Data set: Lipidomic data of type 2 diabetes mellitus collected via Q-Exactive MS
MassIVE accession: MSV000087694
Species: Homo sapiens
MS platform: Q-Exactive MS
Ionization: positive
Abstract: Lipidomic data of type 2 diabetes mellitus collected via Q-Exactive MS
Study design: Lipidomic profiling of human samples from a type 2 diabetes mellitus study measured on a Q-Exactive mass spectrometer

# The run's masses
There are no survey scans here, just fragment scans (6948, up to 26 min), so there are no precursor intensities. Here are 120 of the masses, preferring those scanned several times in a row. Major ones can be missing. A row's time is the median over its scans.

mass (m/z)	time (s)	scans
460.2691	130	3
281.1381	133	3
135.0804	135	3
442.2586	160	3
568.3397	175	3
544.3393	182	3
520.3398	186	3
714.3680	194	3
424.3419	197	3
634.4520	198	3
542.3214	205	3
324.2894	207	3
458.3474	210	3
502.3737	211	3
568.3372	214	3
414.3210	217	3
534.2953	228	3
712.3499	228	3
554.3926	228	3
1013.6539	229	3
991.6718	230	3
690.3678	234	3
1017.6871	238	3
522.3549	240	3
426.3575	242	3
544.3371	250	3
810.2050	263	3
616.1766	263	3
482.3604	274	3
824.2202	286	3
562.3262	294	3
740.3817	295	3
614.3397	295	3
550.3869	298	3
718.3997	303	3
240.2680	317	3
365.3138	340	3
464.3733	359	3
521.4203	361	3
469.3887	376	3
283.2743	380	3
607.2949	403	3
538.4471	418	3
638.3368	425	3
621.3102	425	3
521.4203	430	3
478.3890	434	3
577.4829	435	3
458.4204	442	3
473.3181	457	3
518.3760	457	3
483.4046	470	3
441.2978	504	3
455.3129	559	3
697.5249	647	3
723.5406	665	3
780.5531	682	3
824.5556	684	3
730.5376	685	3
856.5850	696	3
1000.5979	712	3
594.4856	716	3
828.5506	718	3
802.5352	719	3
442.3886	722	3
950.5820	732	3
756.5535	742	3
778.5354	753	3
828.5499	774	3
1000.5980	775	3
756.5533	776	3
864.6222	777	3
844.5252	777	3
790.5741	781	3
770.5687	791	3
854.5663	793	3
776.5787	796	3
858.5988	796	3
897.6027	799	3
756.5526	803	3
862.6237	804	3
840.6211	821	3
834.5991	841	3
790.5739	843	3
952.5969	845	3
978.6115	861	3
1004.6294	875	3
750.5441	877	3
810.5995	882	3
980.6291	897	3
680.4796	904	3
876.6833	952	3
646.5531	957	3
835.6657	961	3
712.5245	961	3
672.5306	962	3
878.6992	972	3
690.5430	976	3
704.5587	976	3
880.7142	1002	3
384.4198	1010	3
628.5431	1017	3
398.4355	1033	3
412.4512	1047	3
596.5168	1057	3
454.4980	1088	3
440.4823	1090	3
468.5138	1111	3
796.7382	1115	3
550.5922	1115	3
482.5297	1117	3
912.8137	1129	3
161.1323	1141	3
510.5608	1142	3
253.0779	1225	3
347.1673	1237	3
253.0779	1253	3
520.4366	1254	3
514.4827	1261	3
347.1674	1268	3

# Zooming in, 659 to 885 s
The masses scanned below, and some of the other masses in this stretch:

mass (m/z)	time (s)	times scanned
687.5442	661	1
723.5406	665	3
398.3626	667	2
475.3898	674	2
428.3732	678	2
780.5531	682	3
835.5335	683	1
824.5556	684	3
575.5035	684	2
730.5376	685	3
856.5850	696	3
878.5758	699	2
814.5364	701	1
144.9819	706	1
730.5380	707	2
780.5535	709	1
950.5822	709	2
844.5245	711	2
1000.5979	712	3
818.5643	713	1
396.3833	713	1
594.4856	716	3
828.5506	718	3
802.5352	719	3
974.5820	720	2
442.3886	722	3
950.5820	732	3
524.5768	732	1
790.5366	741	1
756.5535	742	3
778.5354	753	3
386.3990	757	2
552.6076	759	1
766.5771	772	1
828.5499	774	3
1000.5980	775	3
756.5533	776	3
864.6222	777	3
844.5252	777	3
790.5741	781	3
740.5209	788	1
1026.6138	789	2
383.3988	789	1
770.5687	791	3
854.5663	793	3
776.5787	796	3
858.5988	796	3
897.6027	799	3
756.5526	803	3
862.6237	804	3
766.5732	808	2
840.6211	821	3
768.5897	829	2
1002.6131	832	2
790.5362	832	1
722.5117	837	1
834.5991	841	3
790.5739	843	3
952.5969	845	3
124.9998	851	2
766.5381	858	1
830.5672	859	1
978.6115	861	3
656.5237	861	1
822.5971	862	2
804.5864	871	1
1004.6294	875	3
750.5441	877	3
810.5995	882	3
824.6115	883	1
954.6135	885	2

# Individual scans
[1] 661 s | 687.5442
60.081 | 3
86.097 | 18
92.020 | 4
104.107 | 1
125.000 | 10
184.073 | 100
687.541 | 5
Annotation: [M+H]+ of SM 33:2;O2, C38H75N2O6P (rule-based lipid annotation).
Peaks:
86.097 C5H12N+
125.000 C2H6O4P+
184.073 C5H15NO4P+
687.541 C38H76N2O6P+ precursor

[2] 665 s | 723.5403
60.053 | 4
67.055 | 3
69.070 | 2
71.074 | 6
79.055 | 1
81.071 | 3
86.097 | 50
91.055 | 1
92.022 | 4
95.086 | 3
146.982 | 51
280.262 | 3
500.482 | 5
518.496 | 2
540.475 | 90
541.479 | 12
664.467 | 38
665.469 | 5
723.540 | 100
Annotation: Ion formula C39H77N2NaO6P+; adduct and structure open.
Peaks:
86.097 C5H12N+
146.982 C2H5NaO4P+
540.475 C34H63NNaO2+
664.467 C36H68NNaO6P+ (loss of C3H9N)
723.540 C39H77N2NaO6P+ precursor

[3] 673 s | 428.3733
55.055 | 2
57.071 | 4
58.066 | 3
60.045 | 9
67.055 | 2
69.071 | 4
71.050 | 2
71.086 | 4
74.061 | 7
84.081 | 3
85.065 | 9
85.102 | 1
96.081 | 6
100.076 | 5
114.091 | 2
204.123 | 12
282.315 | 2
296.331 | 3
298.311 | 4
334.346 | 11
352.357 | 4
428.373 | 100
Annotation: Ion formula C25H50NO4+; adduct and structure open.
Peaks:
55.055 C4H7+
57.071 C4H9+
58.066 C3H8N+
60.045 C2H6NO+
67.055 C5H7+
69.071 C5H9+
71.050 C4H7O+
71.086 C5H11+
74.061 C3H8NO+
84.081 C5H10N+
85.065 C5H9O+
85.102 C6H13+
96.081 C6H10N+
100.076 C5H10NO+
114.091 C6H12NO+
204.123 C9H18NO4+
298.311 C19H40NO+
352.357 C23H46NO+ (loss of C2H4O3)
428.373 C25H50NO4+ precursor

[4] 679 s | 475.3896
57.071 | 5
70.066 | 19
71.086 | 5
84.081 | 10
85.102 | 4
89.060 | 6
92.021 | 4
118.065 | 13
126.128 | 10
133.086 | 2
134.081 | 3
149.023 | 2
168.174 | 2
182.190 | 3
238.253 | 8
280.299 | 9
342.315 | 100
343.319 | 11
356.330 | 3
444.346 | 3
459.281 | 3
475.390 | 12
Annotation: Fragments with one fitting formula: 126.128 C8H16N+, 118.065 C8H8N+, 89.060 C4H9O2+, 84.081 C5H10N+, 70.066 C4H8N+. Possible markers: 70.066 (proline immonium).

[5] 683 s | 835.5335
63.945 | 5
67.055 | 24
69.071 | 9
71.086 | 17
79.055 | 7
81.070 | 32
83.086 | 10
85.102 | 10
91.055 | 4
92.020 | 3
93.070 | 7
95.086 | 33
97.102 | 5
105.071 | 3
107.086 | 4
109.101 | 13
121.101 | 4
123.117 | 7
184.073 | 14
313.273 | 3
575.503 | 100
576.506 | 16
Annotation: [M+H]+ of PI 34:2, C43H79O13P.
Peaks:
67.055 C5H7+
69.071 C5H9+
71.086 C5H11+
79.055 C6H7+
81.070 C6H9+
83.086 C6H11+
85.102 C6H13+
93.070 C7H9+
95.086 C7H11+
97.102 C7H13+
107.086 C8H11+
109.101 C8H13+
121.101 C9H13+
123.117 C9H15+
575.503 C37H67O4+

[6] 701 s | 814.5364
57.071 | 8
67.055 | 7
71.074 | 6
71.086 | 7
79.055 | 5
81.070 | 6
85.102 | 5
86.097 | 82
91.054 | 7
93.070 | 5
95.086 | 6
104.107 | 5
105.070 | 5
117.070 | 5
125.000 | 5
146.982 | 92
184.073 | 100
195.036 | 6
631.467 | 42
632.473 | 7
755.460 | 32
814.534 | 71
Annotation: Ion formula C45H78NNaO8P+; adduct and structure open. Class: Glycerophospholipids.
Peaks:
57.071 C4H9+
67.055 C5H7+
71.086 C5H11+
79.055 C6H7+
81.070 C6H9+
85.102 C6H13+
86.097 C5H12N+
91.054 C7H7+
93.070 C7H9+
95.086 C7H11+
104.107 C5H14NO+
105.070 C8H9+
117.070 C9H9+
146.982 C2H5NaO4P+
814.534 C45H78NNaO8P+ precursor

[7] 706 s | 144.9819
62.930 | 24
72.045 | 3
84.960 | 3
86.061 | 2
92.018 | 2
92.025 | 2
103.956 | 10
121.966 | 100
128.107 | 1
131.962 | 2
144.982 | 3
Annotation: Likely inorganic or metal-containing ion.

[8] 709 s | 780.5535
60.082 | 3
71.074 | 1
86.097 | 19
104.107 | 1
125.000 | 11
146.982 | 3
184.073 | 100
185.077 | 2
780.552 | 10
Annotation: Ion C44H79NO8P+, likely [M+H]+ of C44H78NO8P; structure open. Class: Glycerophospholipids.
Peaks:
86.097 C5H12N+
125.000 C2H6O4P+
184.073 C5H15NO4P+
780.552 C44H79NO8P+ precursor

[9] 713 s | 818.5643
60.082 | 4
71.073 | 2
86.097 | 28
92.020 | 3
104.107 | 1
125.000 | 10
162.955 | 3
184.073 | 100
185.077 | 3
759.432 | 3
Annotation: Ion formula probably C45H82NNaO8P+. Another ion of the same compound would help confirm this.
Peaks:
86.097 C5H12N+

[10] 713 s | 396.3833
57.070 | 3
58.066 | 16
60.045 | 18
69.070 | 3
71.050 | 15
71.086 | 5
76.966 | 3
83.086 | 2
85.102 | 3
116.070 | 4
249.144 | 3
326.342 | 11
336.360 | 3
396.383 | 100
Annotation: Ion formula probably C25H50NO2+.
Peaks:
57.070 C4H9+
58.066 C3H8N+
60.045 C2H6NO+
69.070 C5H9+
71.050 C4H7O+
71.086 C5H11+
83.086 C6H11+
85.102 C6H13+
116.070 C5H10NO2+
326.342 C21H44NO+ (loss of C4H6O)
396.383 C25H50NO2+ precursor

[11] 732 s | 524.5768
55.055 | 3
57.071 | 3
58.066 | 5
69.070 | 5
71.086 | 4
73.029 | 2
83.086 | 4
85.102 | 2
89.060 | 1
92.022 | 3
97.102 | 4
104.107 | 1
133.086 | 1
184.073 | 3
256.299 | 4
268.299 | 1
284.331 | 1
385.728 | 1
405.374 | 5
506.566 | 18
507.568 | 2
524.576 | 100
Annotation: Ion C35H74NO+, likely [M+H]+ of C35H73NO; structure open.
Ranked candidates for C35H73NO [M+H]+:
18-(heptadecylamino)octadecan-7-ol, CCCCCCCCCCCCCCCCCNCCCCCCCCCCCC(O)CCCCCC: 8%
CCCCCCCCCCCCCCCCCNCC(O)CCCCCCCCCCCCCCCC (in silico): 7%
other: 85%
Peaks:
55.055 C4H7+
57.071 C4H9+
58.066 C3H8N+
69.070 C5H9+
71.086 C5H11+
83.086 C6H11+
85.102 C6H13+
97.102 C7H13+
104.107 C5H14NO+
284.331 C19H42N+
506.566 C35H72N+ (loss of H2O)
524.576 C35H74NO+ precursor

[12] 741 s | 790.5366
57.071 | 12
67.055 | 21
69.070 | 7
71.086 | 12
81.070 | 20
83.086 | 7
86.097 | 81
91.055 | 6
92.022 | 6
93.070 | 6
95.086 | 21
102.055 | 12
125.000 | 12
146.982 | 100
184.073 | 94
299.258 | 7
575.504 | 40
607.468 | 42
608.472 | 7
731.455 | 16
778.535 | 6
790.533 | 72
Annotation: Fragments with one fitting formula: 102.055 C4H8NO2+, 95.086 C7H11+, 93.070 C7H9+, 91.055 C7H7+, 86.097 C5H12N+, 83.086 C6H11+, 81.070 C6H9+, 71.086 C5H11+, 69.070 C5H9+, 57.071 C4H9+. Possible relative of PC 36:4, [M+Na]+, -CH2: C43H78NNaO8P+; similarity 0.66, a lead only.

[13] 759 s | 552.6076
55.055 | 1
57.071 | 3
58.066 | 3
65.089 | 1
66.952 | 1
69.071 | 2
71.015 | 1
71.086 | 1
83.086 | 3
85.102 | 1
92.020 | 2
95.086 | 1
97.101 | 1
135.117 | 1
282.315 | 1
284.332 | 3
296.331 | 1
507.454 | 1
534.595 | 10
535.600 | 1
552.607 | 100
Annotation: Ion C37H78NO+, likely [M+H]+ of C37H77NO; structure open.
Ranked candidates for C37H77NO [M+H]+:
CCCCCCCCCCCCCCCCCCN(C)CC(O)CCCCCCCCCCCCCCCC (in silico): 12%
other: 88%
Peaks:
55.055 C4H7+
57.071 C4H9+
58.066 C3H8N+
69.071 C5H9+
71.086 C5H11+
83.086 C6H11+
85.102 C6H13+
95.086 C7H11+
97.101 C7H13+
284.332 C19H42N+
552.607 C37H78NO+ precursor

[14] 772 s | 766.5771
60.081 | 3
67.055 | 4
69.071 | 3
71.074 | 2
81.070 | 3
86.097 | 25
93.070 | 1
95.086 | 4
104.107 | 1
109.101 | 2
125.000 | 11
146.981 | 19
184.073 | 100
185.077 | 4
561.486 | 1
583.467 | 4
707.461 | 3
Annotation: Ion formula C44H81NO7P+; adduct and structure open. Class: Glycerophospholipids.
Peaks:
86.097 C5H12N+
95.086 C7H11+
125.000 C2H6O4P+
184.073 C5H15NO4P+

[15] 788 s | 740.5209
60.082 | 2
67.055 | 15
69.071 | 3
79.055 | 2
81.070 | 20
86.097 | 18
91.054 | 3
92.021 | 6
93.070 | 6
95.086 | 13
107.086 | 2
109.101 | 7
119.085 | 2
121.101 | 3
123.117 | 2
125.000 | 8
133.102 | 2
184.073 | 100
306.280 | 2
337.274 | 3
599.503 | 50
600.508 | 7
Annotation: Ion formula C41H75NO8P+; adduct and structure open. Class: Glycerophospholipids.
Peaks:
67.055 C5H7+
81.070 C6H9+
86.097 C5H12N+
93.070 C7H9+
95.086 C7H11+
109.101 C8H13+
125.000 C2H6O4P+
184.073 C5H15NO4P+

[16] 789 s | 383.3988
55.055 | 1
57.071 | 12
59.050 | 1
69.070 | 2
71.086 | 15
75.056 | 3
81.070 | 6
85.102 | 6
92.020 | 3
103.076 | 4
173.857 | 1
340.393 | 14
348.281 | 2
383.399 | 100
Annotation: Ion C24H51N2O+, likely [M+H]+ of C24H50N2O; structure open.
Ranked candidates for C24H50N2O [M+H]+:
tricosylurea, CCCCCCCCCCCCCCCCCCCCCCCNC(N)=O: 17%
other: 83%
Peaks:
55.055 C4H7+
57.071 C4H9+
59.050 C3H7O+
69.070 C5H9+
71.086 C5H11+
75.056 C2H7N2O+
81.070 C6H9+
85.102 C6H13+
383.399 C24H51N2O+ precursor

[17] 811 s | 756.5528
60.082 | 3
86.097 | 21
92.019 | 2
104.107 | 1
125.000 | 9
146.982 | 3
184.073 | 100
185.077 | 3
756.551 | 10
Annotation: [M+H]+ of PC 34:3, C42H78NO8P.
Peaks:
86.097 C5H12N+
125.000 C2H6O4P+
184.073 C5H15NO4P+
756.551 C42H79NO8P+ precursor

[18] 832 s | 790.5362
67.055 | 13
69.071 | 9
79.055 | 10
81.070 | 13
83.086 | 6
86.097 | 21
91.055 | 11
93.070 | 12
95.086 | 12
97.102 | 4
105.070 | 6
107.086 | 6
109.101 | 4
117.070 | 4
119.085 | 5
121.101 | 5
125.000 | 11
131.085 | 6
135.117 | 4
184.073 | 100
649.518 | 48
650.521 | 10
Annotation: Ion formula C45H77NO8P+; adduct and structure open. Class: Glycerophospholipids.
Peaks:
67.055 C5H7+
69.071 C5H9+
79.055 C6H7+
81.070 C6H9+
83.086 C6H11+
86.097 C5H12N+
91.055 C7H7+
93.070 C7H9+
95.086 C7H11+
105.070 C8H9+
107.086 C8H11+
119.085 C9H11+
121.101 C9H13+
125.000 C2H6O4P+
131.085 C10H11+
135.117 C10H15+
184.073 C5H15NO4P+

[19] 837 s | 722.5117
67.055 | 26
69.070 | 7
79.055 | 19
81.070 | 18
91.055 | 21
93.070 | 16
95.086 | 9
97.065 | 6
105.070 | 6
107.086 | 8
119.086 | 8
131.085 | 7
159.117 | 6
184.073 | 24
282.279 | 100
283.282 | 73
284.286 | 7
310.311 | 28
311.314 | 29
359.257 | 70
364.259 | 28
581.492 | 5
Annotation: Ion formula C41H73NO7P+; adduct and structure open. Class: Glycerophospholipids.
Peaks:
67.055 C5H7+
69.070 C5H9+
79.055 C6H7+
81.070 C6H9+
91.055 C7H7+
93.070 C7H9+
95.086 C7H11+
97.065 C6H9O+
105.070 C8H9+
107.086 C8H11+
119.086 C9H11+
131.085 C10H11+
159.117 C12H15+
184.073 C5H15NO4P+
282.279 C18H36NO+
310.311 C20H40NO+

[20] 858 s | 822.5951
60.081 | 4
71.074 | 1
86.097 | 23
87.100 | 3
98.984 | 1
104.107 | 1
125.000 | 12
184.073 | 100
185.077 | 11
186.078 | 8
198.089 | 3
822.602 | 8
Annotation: Ion formula probably C45H86NNaO8P+. Another ion of the same compound would help confirm this.
Peaks:
86.097 C5H12N+
822.602 C45H86NNaO8P+ precursor

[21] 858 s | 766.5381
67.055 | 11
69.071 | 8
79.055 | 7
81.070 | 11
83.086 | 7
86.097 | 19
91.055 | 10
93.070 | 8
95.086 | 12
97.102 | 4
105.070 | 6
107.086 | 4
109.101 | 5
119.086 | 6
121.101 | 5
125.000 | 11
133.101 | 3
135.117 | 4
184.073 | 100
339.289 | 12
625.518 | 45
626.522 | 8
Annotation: Ion formula C43H77NO8P+; adduct and structure open.
Peaks:
67.055 C5H7+
69.071 C5H9+
79.055 C6H7+
81.070 C6H9+
83.086 C6H11+
86.097 C5H12N+
91.055 C7H7+
93.070 C7H9+
95.086 C7H11+
97.102 C7H13+
105.070 C8H9+
109.101 C8H13+
119.086 C9H11+
121.101 C9H13+
125.000 C2H6O4P+
184.073 C5H15NO4P+

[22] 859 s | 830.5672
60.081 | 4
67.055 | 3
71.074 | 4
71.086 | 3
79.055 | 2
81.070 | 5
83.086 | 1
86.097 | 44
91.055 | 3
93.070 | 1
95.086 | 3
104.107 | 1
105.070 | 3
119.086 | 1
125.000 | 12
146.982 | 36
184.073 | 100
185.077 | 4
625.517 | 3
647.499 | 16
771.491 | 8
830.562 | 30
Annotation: Ion formula C46H82NNaO8P+; adduct and structure open. Class: Glycerophospholipids.
Peaks:
81.070 C6H9+
86.097 C5H12N+
146.982 C2H5NaO4P+
830.562 C46H82NNaO8P+ precursor

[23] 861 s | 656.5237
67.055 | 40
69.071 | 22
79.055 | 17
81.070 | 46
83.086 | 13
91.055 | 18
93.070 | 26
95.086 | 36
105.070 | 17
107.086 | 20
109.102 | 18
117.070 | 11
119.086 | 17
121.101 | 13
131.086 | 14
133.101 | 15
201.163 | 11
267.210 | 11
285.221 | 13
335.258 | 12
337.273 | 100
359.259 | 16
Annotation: diacylglycerol; DG 18:2_20:5; C41H66O5; [M+NH4]+. Double-bond positions are not determined.
Peaks:
67.055 C5H7+
69.071 C5H9+
79.055 C6H7+
81.070 C6H9+
83.086 C6H11+
91.055 C7H7+
93.070 C7H9+
95.086 C7H11+
105.070 C8H9+
107.086 C8H11+
109.102 C8H13+
117.070 C9H9+
119.086 C9H11+
121.101 C9H13+
131.086 C10H11+
133.101 C10H13+
285.221 C20H29O+
359.259 C23H35O3+

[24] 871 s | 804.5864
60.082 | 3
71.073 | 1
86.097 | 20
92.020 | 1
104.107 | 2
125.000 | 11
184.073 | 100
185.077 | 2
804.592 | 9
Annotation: Ion formula probably C47H83NO7P+.
Peaks:
86.097 C5H12N+
125.000 C2H6O4P+
184.073 C5H15NO4P+
804.592 C47H83NO7P+ precursor

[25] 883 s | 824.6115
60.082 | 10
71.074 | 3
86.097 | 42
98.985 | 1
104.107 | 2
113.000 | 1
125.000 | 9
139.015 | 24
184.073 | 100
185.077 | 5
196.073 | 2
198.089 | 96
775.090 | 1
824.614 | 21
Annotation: Fragments with one fitting formula: 86.097 C5H12N+, 60.082 C3H10N+.

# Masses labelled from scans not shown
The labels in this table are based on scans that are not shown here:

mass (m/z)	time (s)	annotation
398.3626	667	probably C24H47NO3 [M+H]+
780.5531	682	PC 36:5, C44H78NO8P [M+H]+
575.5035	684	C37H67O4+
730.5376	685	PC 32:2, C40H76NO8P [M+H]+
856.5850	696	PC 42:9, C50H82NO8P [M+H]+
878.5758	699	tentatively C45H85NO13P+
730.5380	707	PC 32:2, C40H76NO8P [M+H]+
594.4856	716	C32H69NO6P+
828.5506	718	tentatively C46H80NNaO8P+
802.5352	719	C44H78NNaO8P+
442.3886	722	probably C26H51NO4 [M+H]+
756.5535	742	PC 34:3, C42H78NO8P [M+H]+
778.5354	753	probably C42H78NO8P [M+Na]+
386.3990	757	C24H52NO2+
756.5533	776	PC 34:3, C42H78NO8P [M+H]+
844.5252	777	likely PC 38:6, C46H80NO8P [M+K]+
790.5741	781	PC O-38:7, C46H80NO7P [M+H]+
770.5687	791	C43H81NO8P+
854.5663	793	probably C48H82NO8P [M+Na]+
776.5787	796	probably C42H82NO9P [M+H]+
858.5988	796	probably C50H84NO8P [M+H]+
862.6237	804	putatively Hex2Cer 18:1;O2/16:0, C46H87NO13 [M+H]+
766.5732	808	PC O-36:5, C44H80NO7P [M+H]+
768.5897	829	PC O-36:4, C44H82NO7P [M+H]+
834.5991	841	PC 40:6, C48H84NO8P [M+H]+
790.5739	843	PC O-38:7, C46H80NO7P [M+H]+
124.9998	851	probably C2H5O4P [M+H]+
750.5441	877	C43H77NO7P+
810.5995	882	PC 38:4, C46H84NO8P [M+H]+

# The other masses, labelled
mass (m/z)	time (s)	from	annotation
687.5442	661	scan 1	SM 33:2;O2, C38H75N2O6P [M+H]+
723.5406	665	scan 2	C39H77N2NaO6P+
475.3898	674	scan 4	unknown
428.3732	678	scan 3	C25H50NO4+
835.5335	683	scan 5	PI 34:2, C43H79O13P [M+H]+
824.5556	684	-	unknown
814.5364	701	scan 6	C45H78NNaO8P+
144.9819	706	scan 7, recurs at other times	probably an inorganic or metal-containing ion (perhaps background, or a peak's tail)
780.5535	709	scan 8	probably C44H78NO8P [M+H]+
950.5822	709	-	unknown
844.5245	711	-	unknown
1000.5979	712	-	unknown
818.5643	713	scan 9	tentatively C45H82NNaO8P+
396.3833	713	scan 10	tentatively C25H50NO2+
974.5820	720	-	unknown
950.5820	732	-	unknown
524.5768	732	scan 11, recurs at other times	probably C35H73NO [M+H]+ (perhaps background, or a peak's tail)
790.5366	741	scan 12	unknown
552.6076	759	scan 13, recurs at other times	probably C37H77NO [M+H]+ (perhaps background, or a peak's tail)
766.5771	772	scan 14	C44H81NO7P+
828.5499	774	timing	probably [M+Na]+ of the molecule that gives 844.5252 (likely PC 38:6)
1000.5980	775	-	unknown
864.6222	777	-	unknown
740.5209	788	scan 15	C41H75NO8P+
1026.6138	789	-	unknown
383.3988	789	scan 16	probably C24H50N2O [M+H]+
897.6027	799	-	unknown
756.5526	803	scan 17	PC 34:3, C42H78NO8P [M+H]+
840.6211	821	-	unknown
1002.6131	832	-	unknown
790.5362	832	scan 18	C45H77NO8P+
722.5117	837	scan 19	C41H73NO7P+
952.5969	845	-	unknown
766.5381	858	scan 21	C43H77NO8P+
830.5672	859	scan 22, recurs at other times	C46H82NNaO8P+ (perhaps background, or a peak's tail)
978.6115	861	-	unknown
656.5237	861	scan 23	DG 18:2_20:5, C41H66O5 [M+NH4]+
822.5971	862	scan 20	tentatively C45H86NNaO8P+
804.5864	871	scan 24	tentatively C47H83NO7P+
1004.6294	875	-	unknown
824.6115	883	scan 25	unknown
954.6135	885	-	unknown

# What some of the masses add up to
- At 777 s, 2 masses probably come from one molecule, likely PC 38:6 (C46H80NO8P): 844.5252 [M+K]+ and 828.5499 [M+Na]+.